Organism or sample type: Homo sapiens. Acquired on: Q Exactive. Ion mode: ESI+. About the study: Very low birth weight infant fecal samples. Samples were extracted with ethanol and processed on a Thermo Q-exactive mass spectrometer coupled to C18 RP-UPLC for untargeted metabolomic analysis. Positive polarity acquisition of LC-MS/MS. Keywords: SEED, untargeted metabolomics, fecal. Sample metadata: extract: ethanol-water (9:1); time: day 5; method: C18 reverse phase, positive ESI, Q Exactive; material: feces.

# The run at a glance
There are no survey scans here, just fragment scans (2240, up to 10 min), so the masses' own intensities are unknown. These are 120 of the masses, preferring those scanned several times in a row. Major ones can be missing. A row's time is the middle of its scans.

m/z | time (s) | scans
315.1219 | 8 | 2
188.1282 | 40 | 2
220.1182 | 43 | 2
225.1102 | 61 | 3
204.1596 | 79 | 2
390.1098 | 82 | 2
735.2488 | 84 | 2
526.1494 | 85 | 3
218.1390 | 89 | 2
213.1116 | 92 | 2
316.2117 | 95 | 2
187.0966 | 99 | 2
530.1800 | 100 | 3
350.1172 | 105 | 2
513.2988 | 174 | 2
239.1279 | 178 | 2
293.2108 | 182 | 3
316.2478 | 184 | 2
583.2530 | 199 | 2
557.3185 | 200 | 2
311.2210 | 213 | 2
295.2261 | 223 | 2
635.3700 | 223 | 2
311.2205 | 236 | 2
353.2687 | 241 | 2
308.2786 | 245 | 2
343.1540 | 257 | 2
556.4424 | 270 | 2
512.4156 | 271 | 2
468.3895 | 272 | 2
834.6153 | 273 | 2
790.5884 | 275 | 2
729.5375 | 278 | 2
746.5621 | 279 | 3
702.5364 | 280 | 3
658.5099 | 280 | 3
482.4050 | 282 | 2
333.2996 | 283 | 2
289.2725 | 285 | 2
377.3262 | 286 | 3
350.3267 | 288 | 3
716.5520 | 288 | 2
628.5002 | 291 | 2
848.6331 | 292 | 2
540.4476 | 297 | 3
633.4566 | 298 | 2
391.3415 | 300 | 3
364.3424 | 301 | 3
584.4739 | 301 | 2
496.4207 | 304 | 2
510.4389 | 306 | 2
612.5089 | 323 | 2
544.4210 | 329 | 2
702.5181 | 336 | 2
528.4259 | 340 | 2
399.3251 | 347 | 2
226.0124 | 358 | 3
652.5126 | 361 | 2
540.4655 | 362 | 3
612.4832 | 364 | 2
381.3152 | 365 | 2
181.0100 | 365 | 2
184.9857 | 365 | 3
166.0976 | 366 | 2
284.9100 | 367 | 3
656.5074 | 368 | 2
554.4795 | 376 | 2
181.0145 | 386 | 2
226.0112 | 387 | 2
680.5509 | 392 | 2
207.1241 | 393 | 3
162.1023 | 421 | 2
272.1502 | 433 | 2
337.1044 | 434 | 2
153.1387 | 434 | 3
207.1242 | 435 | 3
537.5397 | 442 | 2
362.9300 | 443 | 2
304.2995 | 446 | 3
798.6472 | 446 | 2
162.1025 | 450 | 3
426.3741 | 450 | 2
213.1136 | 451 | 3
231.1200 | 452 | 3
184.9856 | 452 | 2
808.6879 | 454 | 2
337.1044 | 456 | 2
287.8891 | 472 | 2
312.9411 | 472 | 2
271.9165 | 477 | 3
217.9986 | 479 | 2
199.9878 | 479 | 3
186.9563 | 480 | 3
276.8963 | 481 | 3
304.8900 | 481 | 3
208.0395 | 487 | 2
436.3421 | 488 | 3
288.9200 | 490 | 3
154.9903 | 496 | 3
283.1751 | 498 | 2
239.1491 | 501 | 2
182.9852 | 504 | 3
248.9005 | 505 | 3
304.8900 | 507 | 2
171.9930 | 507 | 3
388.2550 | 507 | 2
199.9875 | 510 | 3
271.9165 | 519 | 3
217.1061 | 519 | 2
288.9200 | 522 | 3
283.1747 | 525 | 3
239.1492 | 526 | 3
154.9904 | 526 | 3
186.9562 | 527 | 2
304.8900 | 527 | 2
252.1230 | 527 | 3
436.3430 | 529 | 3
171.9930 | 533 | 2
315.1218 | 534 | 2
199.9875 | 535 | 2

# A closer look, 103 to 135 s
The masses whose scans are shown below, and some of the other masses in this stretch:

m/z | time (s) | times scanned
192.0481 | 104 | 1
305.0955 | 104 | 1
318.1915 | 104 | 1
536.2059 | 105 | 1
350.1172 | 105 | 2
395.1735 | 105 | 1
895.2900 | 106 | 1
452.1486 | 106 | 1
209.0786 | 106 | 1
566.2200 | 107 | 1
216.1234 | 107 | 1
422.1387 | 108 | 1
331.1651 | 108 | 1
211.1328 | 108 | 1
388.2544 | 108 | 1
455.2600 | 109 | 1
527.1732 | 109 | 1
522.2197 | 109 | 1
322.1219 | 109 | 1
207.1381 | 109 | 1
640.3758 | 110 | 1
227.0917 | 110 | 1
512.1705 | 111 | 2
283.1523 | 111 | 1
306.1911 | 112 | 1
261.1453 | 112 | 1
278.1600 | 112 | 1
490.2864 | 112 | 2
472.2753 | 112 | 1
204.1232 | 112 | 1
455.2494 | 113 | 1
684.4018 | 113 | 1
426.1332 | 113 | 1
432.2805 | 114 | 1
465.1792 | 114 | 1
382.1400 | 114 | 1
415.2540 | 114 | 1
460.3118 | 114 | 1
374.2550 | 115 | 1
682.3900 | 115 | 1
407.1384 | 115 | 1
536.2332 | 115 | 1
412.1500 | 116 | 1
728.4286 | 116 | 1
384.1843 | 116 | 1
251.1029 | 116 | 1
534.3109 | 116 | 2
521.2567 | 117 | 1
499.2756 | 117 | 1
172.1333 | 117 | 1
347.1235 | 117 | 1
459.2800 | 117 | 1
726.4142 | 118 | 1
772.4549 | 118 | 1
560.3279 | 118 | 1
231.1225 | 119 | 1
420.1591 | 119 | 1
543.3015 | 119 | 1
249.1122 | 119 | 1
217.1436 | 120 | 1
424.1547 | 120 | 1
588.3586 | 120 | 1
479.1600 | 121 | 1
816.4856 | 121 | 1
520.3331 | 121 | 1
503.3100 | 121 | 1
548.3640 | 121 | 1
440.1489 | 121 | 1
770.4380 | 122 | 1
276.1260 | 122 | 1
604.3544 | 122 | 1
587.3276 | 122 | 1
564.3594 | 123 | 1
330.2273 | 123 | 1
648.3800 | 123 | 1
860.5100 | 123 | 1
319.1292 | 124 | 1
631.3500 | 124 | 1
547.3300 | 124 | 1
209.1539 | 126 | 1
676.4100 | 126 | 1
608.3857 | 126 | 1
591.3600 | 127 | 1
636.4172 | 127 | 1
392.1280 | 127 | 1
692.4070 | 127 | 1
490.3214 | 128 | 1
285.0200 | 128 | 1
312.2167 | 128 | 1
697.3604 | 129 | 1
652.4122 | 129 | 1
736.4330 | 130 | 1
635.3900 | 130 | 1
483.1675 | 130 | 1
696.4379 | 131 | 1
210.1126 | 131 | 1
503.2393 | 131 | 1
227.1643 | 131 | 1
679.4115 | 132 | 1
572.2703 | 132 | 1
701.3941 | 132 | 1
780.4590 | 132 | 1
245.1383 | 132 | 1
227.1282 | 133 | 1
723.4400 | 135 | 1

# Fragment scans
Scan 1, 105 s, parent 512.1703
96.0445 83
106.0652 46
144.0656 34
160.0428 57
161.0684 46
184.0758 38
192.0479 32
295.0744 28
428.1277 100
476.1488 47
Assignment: Losses from the precursor: 2 H2O to 476.1488. Low-mass fragments fit 144.0656 C6H10NO3+, 106.0652 C7H8N+, 96.0445 C5H6NO+. Tentative formulas, best first: C22H30N3O9S+, score 0.23.

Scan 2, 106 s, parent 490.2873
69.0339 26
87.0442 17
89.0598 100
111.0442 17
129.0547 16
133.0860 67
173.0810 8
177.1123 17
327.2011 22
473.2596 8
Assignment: Ion C20H44NO12+, likely [M+NH4]+ of C20H40O12; structure open. Confidence 0.97.

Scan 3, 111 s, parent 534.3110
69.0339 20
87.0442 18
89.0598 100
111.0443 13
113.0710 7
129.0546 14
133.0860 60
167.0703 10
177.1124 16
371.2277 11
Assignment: Assigned ions: 177.1124 C8H17O4+, 133.0860 C6H13O3+, 129.0546 C6H9O3+, 89.0598 C4H9O2+, 87.0442 C4H7O2+, 69.0339 C4H5O+. Tentative composition C22H48NO13+. Confidence 0.51.

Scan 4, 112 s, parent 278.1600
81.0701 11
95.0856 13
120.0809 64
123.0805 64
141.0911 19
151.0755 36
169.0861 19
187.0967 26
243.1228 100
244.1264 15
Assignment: Composition C12H24NO6+; not identified further. Confidence 0.98.

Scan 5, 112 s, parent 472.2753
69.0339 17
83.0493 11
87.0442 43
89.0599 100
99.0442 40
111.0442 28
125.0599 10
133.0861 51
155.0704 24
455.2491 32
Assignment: Ion C20H42NO11+, likely [M+NH4]+ of C20H38O11; structure open. Confidence 0.97.
Structure candidates for C20H38O11 [M+NH4]+, most likely first: OCCOCCOCCOCCOC1COC2C(OCCOCCOCCO)COC12 (in silico) 12% | OCCOCCOCCOCCOC=COC=COCCOCCOCCOCCO (in silico) 3% | none of these 85%

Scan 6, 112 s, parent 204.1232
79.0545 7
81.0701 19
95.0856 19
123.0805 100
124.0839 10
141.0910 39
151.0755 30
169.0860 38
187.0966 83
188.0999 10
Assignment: Composition C9H18NO4+; not identified further. Confidence 1.00.

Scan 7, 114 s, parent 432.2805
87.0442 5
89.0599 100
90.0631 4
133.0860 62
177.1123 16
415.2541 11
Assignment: Losses from the precursor: NH3 to 415.2541. Fragment formulas: 177.1123 C8H17O4+, 133.0860 C6H13O3+, 89.0599 C4H9O2+. Likely Nonaethylene glycol, OCCOCCOCCOCCOCCOCCOCCOCCOCCO (C18H38O10, [M+NH4]+). Confidence 0.88.
Structure candidates for C18H38O10 [M+NH4]+, most likely first: Nonaethylene glycol, OCCOCCOCCOCCOCCOCCOCCOCCOCCO 88% | none of these 12%

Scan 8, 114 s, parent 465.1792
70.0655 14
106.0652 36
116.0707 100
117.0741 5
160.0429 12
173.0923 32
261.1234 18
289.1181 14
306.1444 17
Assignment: Low-mass fragments fit 173.0923 C7H13N2O3+, 116.0707 C5H10NO2+, 106.0652 C7H8N+, 70.0655 C4H8N+.

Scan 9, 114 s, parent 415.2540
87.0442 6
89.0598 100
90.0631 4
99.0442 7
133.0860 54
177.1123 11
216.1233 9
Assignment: Comes out with scan 7, and the two masses fit one molecule, C18H38O10, as [M+NH4]+ there and [M+H]+ here. Formula C18H38O10, ion [M+H]+. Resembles Nonaethylene glycol (O(CCOCCO)CCOCCOCCOCCOCCOCCOCCO) but not peak for peak; possibly an isomer.

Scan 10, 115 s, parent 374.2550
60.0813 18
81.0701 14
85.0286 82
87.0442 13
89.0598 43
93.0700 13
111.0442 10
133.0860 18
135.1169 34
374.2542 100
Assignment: Fragments: 89.0598 C4H9O2+, 85.0286 C4H5O2+. [M+H]+ of CAR 12:1;O2, C19H35NO6 (rule-based lipid annotation).

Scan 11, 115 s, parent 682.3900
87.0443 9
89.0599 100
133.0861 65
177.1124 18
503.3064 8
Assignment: Assigned ions: 177.1124 C8H17O4+, 133.0861 C6H13O3+, 89.0599 C4H9O2+. Ion C28H60NO17+, likely [M+NH4]+ of C28H56O17; structure open. Confidence 0.94.
Structure candidates for C28H56O17 [M+NH4]+, most likely first: OCCOCCOCCOCCOCCOCCOCCOCCOCCOCCOCCOC1OC(CO)C(O)C(O)C1O (in silico) 16% | none of these 84%

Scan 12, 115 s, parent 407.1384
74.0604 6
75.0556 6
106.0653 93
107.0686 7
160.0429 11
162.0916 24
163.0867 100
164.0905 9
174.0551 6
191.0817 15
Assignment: Assigned product ions: 191.0817 C10H11N2O2+, 163.0867 C9H11N2O+, 162.0916 C10H12NO+, 160.0429 C6H10NO2S+, 106.0653 C7H8N+, 75.0556 C2H7N2O+. Tentatively CNC(=O)NC(C(=O)NC1C(=O)N2C1SC(C)(C)C2C(=O)O)c1ccccc1 or a related isomer (C18H22N4O5S, [M+H]+). Confidence 0.52.

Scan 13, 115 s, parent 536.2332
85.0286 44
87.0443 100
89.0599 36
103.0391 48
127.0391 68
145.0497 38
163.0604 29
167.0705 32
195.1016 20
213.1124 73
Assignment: Assigned ions: 213.1124 C11H17O4+, 145.0497 C6H9O4+, 127.0391 C6H7O3+, 103.0391 C4H7O3+, 87.0443 C4H7O2+, 85.0286 C4H5O2+. Ion C23H38NO13+, likely [M+NH4]+ of C23H34O13; structure open. Confidence 0.85.

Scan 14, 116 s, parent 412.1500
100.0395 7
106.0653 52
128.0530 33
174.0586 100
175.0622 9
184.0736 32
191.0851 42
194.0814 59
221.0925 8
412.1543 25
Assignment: Low-mass fragments fit 106.0653 C7H8N+, 100.0395 C4H6NO2+.

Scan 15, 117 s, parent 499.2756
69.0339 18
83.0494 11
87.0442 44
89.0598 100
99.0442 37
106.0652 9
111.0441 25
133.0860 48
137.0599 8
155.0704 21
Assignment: Ion C22H43O12+, likely [M+H]+ of C22H42O12; structure open. Confidence 0.92.
Structure candidates for C22H42O12 [M+H]+, most likely first: OCCOCCOCCOCCOC1COC2C(OCCOCCOCCOCCO)COC12 43% | O=C(CCCCC(=O)OCCOCCOCCOCCO)OCCOCCOCCOCCO 11% | none of these 46%

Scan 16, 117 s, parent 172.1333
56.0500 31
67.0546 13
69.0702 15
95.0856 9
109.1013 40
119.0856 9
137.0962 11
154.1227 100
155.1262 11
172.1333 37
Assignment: Composition C9H18NO2+; not identified further. Confidence 1.00.

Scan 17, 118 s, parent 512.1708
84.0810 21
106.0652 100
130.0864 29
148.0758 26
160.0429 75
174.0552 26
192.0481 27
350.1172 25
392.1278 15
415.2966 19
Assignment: Ion C22H30N3O9S+, likely [M+H]+ of C22H29N3O9S; structure open. Confidence 0.92. Likely class: Peptidomimetics.
Structure candidates for C22H29N3O9S [M+H]+, most likely first: CC1(C)SC2C(NC(=O)C(NC3OC(CO)C(O)C(O)C3O)c3ccccc3)C(=O)N2C1C(=O)O (in silico) 10% | none of these 90%

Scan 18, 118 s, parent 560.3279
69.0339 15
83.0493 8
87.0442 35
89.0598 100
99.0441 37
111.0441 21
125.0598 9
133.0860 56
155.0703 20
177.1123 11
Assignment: Ion C24H50NO13+, likely [M+NH4]+ of C24H46O13; structure open. Confidence 0.98.

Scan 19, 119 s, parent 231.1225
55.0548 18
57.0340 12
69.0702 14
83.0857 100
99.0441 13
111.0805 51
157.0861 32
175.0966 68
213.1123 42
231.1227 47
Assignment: Ion C11H19O5+, likely [M+H]+ of C11H18O5; structure open. Confidence 0.89.
Structure candidates for C11H18O5 [M+H]+, most likely first: 8-(oxiran-2-ylmethoxy)-8-oxooctanoic acid, O=C(O)CCCCCCC(=O)OCC1CO1 28% | none of these 72%

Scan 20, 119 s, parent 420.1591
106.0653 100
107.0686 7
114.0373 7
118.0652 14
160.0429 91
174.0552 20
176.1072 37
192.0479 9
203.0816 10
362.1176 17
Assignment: Level 4: C20H25N3O5S | [M+H]+.

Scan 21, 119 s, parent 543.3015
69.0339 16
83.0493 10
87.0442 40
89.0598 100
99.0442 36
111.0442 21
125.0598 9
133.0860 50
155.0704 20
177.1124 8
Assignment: Comes out with scan 18, and together they fit one molecule, C24H46O13, as [M+NH4]+ there and [M+H]+ here. The ion is then C24H47O13+.

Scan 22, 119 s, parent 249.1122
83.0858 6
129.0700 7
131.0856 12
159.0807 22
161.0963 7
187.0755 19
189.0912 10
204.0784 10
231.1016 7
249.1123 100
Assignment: Fragments: 189.0912 C12H13O2+, 187.0755 C12H11O2+, 159.0807 C11H11O+, 131.0856 C10H11+. Composition C14H17O4+; not identified further. Confidence 1.00.

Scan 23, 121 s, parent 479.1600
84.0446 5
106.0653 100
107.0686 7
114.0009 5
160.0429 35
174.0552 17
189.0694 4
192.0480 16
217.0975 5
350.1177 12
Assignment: Assigned ions: 174.0552 C10H8NO2+, 160.0429 C6H10NO2S+, 106.0653 C7H8N+. Composition C21H27N4O7S+; not identified further. Confidence 0.99.

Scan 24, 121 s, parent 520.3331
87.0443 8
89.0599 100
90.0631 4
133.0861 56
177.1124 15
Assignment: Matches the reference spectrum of undecaethylene glycol. Formula C22H46O12, ion [M+NH4]+, structure OCCOCCOCCOCCOCCOCCOCCOCCOCCOCCOCCO. Stereochemistry is not determined.

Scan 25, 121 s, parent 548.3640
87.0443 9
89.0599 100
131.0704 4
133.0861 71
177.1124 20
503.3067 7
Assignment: Ion C24H54NO12+, likely [M+NH4]+ of C24H50O12; structure open. Confidence 0.94.
Structure candidates for C24H50O12 [M+NH4]+, most likely first: CCOCCOCCOCCOCCOCCOCCOCCOCCOCCOCCOCCO (in silico) 13% | none of these 87%

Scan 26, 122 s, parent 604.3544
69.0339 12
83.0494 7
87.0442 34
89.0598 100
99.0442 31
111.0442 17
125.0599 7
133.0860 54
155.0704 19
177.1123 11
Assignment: Ion C26H54NO14+, likely [M+NH4]+ of C26H50O14; structure open. Confidence 0.96.

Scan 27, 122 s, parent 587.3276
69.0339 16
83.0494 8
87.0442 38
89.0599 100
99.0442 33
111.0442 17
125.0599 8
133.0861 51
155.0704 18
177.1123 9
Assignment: Appears at about the same time as scan 26, and the two masses fit one molecule, C26H50O14, as [M+NH4]+ there and [M+H]+ here. That would make the ion C26H51O14+.

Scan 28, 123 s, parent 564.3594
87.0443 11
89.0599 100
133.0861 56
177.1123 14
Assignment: Level 2: dodecaethylene glycol | C24H50O13 | [M+NH4]+ | OCCOCCOCCOCCOCCOCCOCCOCCOCCOCCOCCOCCO Stereochemistry is not determined.

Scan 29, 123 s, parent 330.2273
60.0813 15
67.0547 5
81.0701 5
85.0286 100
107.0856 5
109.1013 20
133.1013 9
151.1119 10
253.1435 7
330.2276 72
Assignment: Fragment formulas: 253.1435 C14H21O4+, 151.1119 C10H15O+, 133.1013 C10H13+, 109.1013 C8H13+, 85.0286 C4H5O2+, 60.0813 C3H10N+. CAR 10:1;O, C17H31NO5, [M+H]+; acylcarnitine by its class-specific fragments. Only the carbons, unsaturation and extra oxygens of the chain are known.

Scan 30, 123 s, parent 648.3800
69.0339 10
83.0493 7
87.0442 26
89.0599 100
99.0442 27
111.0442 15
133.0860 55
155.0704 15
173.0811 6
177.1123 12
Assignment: Peaks explained: 133.0860 C6H13O3+, 89.0599 C4H9O2+. Ion C28H58NO15+, likely [M+NH4]+ of C28H54O15; structure open. Confidence 0.96.
Structure candidates for C28H54O15 [M+NH4]+, most likely first: OCCOCCOCCOCCOCCOCCOC1COC2C(OCCOCCOCCOCCOCCO)COC12 (in silico) 14% | none of these 86%

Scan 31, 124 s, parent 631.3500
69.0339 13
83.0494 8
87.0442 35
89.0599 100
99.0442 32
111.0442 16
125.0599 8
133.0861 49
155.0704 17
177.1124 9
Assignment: Composition C28H55O15+; not identified further. Confidence 0.93.

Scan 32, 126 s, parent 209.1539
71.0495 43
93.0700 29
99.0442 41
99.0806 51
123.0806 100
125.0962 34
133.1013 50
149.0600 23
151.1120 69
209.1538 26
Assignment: Composition C13H21O2+; not identified further. Confidence 1.00.

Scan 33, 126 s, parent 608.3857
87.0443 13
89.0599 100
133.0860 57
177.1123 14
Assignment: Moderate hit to HO-PEG13-OH, OCCOCCOCCOCCOCCOCCOCCOCCOCCOCCOCCOCCOCCO; C26H54O14 as [M+NH4]+. The formula is firmer than the structure.

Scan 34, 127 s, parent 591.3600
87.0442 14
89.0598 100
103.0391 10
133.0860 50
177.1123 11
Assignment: Elutes with scan 33, and together they fit one molecule, C26H54O14, as [M+NH4]+ there and [M+H]+ here. HO-PEG13-OH, C26H54O14, [M+H]+, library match (level 2). SMILES OCCOCCOCCOCCOCCOCCOCCOCCOCCOCCOCCOCCOCCO

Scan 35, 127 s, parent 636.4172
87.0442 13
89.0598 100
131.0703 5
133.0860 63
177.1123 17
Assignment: Peaks explained: 177.1123 C8H17O4+, 133.0860 C6H13O3+, 131.0703 C6H11O3+, 89.0598 C4H9O2+, 87.0442 C4H7O2+. Ion C28H62NO14+, likely [M+NH4]+ of C28H58O14; structure open. Confidence 0.94. Likely class: Organooxygen compounds.
Structure candidates for C28H58O14 [M+NH4]+, most likely first: CCOCCOCCOCCOCCOCCOCCOCCOCCOCCOCCOCCOCCOCCO 19% | OCCOCCOCCOCCOCCOCCOCCCCOCCOCCOCCOCCOCCOCCO (in silico) 13% | none of these 68%

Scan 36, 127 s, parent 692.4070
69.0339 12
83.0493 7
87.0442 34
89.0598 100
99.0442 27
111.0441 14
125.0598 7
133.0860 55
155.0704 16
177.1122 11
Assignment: Fragments: 155.0704 C8H11O3+, 133.0860 C6H13O3+, 111.0441 C6H7O2+, 99.0442 C5H7O2+, 89.0598 C4H9O2+, 87.0442 C4H7O2+. Ion C30H62NO16+, likely [M+NH4]+ of C30H58O16; structure open. Confidence 0.97.

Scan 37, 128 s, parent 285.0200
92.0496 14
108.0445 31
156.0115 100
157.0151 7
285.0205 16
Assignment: Assigned product ions: 156.0115 C6H6NO2S+, 108.0445 C6H6NO+, 92.0496 C6H6N+. Sulfachloropyridazine, C10H9ClN4O2S, [M+H]+, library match (level 2). SMILES S(=O)(=O)(Nc1ccc(Cl)nn1)c1ccc(N)cc1 The isomer Sulfaclozine (Nc1ccc(S(=O)(=O)Nc2cncc(Cl)n2)cc1) fits about as well.

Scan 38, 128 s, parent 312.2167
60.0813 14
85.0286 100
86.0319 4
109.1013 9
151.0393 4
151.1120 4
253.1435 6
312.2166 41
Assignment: Fragment formulas: 85.0286 C4H5O2+, 60.0813 C3H10N+. Fragments are those of a acylcarnitine. Mass fits CAR 10:2, C17H29NO4, as [M+H]+. The chain is known only by its carbons and double bonds.

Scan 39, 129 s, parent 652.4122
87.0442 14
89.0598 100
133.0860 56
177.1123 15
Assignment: Assigned product ions: 177.1123 C8H17O4+, 133.0860 C6H13O3+, 89.0598 C4H9O2+. Tentative: HO-PEG14-OH (C28H58O15, [M+NH4]+), C(COCCOCCOCCOCCO)OCCOCCOCCOCCOCCOCCOCCOCCOCCO, or a close isomer.

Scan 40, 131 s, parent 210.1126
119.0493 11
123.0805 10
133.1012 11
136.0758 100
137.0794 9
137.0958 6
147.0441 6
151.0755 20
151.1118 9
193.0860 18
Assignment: Peaks explained: 193.0860 C11H13O3+, 151.0755 C9H11O2+, 136.0758 C8H10NO+. Composition C11H16NO3+; not identified further. Confidence 1.00.

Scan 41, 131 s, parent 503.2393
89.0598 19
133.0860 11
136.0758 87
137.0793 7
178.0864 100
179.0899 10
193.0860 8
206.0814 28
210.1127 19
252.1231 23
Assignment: Low-mass fragments fit 136.0758 C8H10NO+, 133.0860 C6H13O3+, 89.0598 C4H9O2+.

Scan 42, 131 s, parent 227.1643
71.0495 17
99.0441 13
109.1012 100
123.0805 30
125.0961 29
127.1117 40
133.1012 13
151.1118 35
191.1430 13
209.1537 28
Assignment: Ion C13H23O3+, likely [M+H]+ of C13H22O3; structure open. Confidence 0.90.
Structure candidates for C13H22O3 [M+H]+, most likely first: 6,6-dimethyl-2,5,10-undecanetrione, CC(=O)CCCC(C)(C)C(=O)CCC(C)=O 12% | none of these 88%

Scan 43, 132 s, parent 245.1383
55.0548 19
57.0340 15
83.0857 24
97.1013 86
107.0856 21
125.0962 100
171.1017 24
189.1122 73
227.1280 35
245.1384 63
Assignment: Composition C12H21O5+; not identified further. Confidence 1.00.

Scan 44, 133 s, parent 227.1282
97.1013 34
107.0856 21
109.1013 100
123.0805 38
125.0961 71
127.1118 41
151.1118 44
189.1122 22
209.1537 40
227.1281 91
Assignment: Composition C12H19O4+; not identified further. Possibly formed in the source. Confidence 1.00.

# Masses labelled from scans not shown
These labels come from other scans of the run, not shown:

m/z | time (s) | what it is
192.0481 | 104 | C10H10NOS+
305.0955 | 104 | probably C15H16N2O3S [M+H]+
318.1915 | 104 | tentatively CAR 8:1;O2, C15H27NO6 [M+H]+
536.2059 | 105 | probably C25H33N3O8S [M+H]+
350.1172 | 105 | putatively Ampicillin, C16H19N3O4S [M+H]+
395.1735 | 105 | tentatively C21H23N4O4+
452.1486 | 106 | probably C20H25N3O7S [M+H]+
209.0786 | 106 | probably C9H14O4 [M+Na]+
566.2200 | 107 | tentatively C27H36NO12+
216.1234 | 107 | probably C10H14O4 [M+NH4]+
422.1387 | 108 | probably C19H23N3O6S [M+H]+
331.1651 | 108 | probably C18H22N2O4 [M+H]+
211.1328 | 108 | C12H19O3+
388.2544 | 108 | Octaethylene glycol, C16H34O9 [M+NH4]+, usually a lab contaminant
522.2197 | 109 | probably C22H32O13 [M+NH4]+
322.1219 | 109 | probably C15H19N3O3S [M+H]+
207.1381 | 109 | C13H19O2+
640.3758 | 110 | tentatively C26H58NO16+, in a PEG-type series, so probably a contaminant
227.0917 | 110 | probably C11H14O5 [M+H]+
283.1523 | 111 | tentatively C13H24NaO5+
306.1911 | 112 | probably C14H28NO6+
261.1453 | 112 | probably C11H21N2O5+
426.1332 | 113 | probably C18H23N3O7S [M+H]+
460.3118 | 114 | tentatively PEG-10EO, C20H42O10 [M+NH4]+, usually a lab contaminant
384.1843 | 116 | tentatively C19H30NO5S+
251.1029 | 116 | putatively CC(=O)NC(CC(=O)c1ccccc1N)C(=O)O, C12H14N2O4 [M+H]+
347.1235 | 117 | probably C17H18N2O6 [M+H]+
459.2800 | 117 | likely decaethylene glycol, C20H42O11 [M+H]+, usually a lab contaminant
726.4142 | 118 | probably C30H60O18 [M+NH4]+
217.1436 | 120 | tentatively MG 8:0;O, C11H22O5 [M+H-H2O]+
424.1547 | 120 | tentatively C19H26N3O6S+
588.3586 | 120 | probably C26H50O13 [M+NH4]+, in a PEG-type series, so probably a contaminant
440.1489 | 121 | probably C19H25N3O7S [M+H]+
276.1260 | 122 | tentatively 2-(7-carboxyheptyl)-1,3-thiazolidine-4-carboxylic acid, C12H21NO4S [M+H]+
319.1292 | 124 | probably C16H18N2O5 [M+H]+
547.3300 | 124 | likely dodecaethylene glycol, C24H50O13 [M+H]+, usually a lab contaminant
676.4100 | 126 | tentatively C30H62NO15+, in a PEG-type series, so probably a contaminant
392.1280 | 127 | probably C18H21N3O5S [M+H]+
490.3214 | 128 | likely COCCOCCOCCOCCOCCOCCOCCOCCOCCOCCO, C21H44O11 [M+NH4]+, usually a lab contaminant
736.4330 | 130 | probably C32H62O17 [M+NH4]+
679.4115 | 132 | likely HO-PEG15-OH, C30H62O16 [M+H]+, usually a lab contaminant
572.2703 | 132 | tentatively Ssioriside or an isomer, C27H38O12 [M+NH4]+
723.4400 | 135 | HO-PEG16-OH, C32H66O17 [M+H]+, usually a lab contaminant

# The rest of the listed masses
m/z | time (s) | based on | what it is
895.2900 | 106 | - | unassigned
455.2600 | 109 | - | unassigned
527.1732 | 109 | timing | probably [M+Na]+ of the molecule that gives 522.2197 (C22H32O13)
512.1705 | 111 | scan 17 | probably C22H29N3O9S [M+H]+
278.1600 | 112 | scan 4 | C12H24NO6+
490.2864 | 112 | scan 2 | probably C20H40O12 [M+NH4]+
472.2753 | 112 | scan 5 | probably C20H38O11 [M+NH4]+, in a PEG-type series, so probably a contaminant
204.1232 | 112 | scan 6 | C9H18NO4+
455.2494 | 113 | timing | probably [M+H-H2O]+ of the molecule that gives 490.2864 (C20H40O12)
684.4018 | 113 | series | likely an ethoxylated polymer, one of a series 44.026 Da apart in neutral mass
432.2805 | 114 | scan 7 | likely Nonaethylene glycol, C18H38O10 [M+NH4]+, usually a lab contaminant
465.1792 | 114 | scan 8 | unassigned
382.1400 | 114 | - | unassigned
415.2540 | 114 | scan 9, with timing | probably [M+H]+ of the molecule that gives 432.2805 (likely Nonaethylene glycol), usually a lab contaminant
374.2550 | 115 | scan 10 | CAR 12:1;O2, C19H35NO6 [M+H]+
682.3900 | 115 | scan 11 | probably C28H56O17 [M+NH4]+
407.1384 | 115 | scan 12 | tentatively CNC(=O)NC(C(=O)NC1C(=O)N2C1SC(C)(C)C2C(=O)O)c1ccccc1 or an isomer, C18H22N4O5S [M+H]+
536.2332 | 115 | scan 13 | probably C23H34O13 [M+NH4]+
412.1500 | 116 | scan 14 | unassigned
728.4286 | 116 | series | likely an ethoxylated polymer, one of a series 44.026 Da apart in neutral mass
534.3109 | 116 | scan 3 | tentatively C22H48NO13+
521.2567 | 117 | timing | probably [M+Na]+ of the molecule that gives 499.2756 (C22H42O12)
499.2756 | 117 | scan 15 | probably C22H42O12 [M+H]+
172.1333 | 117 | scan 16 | C9H18NO2+
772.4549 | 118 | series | likely an ethoxylated polymer, one of a series 44.026 Da apart in neutral mass
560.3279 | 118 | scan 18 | probably C24H46O13 [M+NH4]+, in a PEG-type series, so probably a contaminant
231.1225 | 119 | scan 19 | probably C11H18O5 [M+H]+
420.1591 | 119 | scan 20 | probably C20H25N3O5S [M+H]+
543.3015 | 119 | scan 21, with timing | probably [M+H]+ of the molecule that gives 560.3279 (C24H46O13), in a PEG-type series, so probably a contaminant
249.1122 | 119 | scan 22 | C14H17O4+
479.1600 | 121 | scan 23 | C21H27N4O7S+
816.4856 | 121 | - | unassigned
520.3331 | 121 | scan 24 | putatively undecaethylene glycol, C22H46O12 [M+NH4]+, usually a lab contaminant
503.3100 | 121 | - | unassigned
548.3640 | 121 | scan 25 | probably C24H50O12 [M+NH4]+
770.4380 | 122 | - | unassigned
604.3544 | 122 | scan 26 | probably C26H50O14 [M+NH4]+, in a PEG-type series, so probably a contaminant
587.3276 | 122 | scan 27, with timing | probably [M+H]+ of the molecule that gives 604.3544 (C26H50O14), in a PEG-type series, so probably a contaminant
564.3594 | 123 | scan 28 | putatively dodecaethylene glycol, C24H50O13 [M+NH4]+, usually a lab contaminant
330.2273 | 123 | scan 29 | CAR 10:1;O, C17H31NO5 [M+H]+
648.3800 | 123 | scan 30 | probably C28H54O15 [M+NH4]+
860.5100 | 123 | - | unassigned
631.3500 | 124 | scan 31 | C28H55O15+
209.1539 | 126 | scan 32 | C13H21O2+
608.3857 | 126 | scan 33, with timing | probably [M+NH4]+ of the molecule that gives 591.3600 (putatively HO-PEG13-OH), usually a lab contaminant
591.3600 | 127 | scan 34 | putatively HO-PEG13-OH, C26H54O14 [M+H]+, usually a lab contaminant
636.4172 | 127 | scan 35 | probably C28H58O14 [M+NH4]+
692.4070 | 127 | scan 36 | probably C30H58O16 [M+NH4]+
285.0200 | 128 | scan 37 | putatively Sulfachloropyridazine or an isomer, C10H9ClN4O2S [M+H]+, often an added standard
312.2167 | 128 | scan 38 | CAR 10:2, C17H29NO4 [M+H]+
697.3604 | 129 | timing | probably [M+Na]+ of the molecule that gives 692.4070 (C30H58O16)
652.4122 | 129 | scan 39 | tentatively HO-PEG14-OH or an isomer, C28H58O15 [M+NH4]+, usually a lab contaminant
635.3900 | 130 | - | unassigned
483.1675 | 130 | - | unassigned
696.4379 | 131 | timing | probably [M+NH4]+ of the molecule that gives 679.4115 (likely HO-PEG15-OH), usually a lab contaminant
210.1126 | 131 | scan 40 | C11H16NO3+
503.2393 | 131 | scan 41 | unassigned
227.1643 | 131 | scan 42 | probably C13H22O3 [M+H]+
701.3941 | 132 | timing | probably [M+Na]+ of the molecule that gives 679.4115 (likely HO-PEG15-OH), usually a lab contaminant
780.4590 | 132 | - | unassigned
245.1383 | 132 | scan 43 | C12H21O5+
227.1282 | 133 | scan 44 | C12H19O4+

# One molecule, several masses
- At 109 s, 2 masses probably come from one molecule, C22H32O13: 522.2197 [M+NH4]+ and 527.1732 [M+Na]+.
- At 112 s, 2 masses probably come from one molecule, C20H40O12: 490.2864 [M+NH4]+ and 455.2494 [M+H-H2O]+.
- At 114 s, 2 masses probably come from one molecule, likely Nonaethylene glycol (C18H38O10), usually a lab contaminant: 432.2805 [M+NH4]+ and 415.2540 [M+H]+.
- At 117 s, 2 masses probably come from one molecule, C22H42O12: 499.2756 [M+H]+ and 521.2567 [M+Na]+.
- At 118 s, 2 masses probably come from one molecule, C24H46O13, in a PEG-type series, so probably a contaminant: 560.3279 [M+NH4]+ and 543.3015 [M+H]+.
- At 122 s, 2 masses probably come from one molecule, C26H50O14, in a PEG-type series, so probably a contaminant: 604.3544 [M+NH4]+ and 587.3276 [M+H]+.
- At 127 s, 2 masses probably come from one molecule, putatively HO-PEG13-OH (C26H54O14), usually a lab contaminant: 591.3600 [M+H]+ and 608.3857 [M+NH4]+.
- At 127 s, 2 masses probably come from one molecule, C30H58O16: 692.4070 [M+NH4]+ and 697.3604 [M+Na]+.
- At 132 s, 3 masses probably come from one molecule, likely HO-PEG15-OH (C30H62O16), usually a lab contaminant: 679.4115 [M+H]+, 701.3941 [M+Na]+ and 696.4379 [M+NH4]+.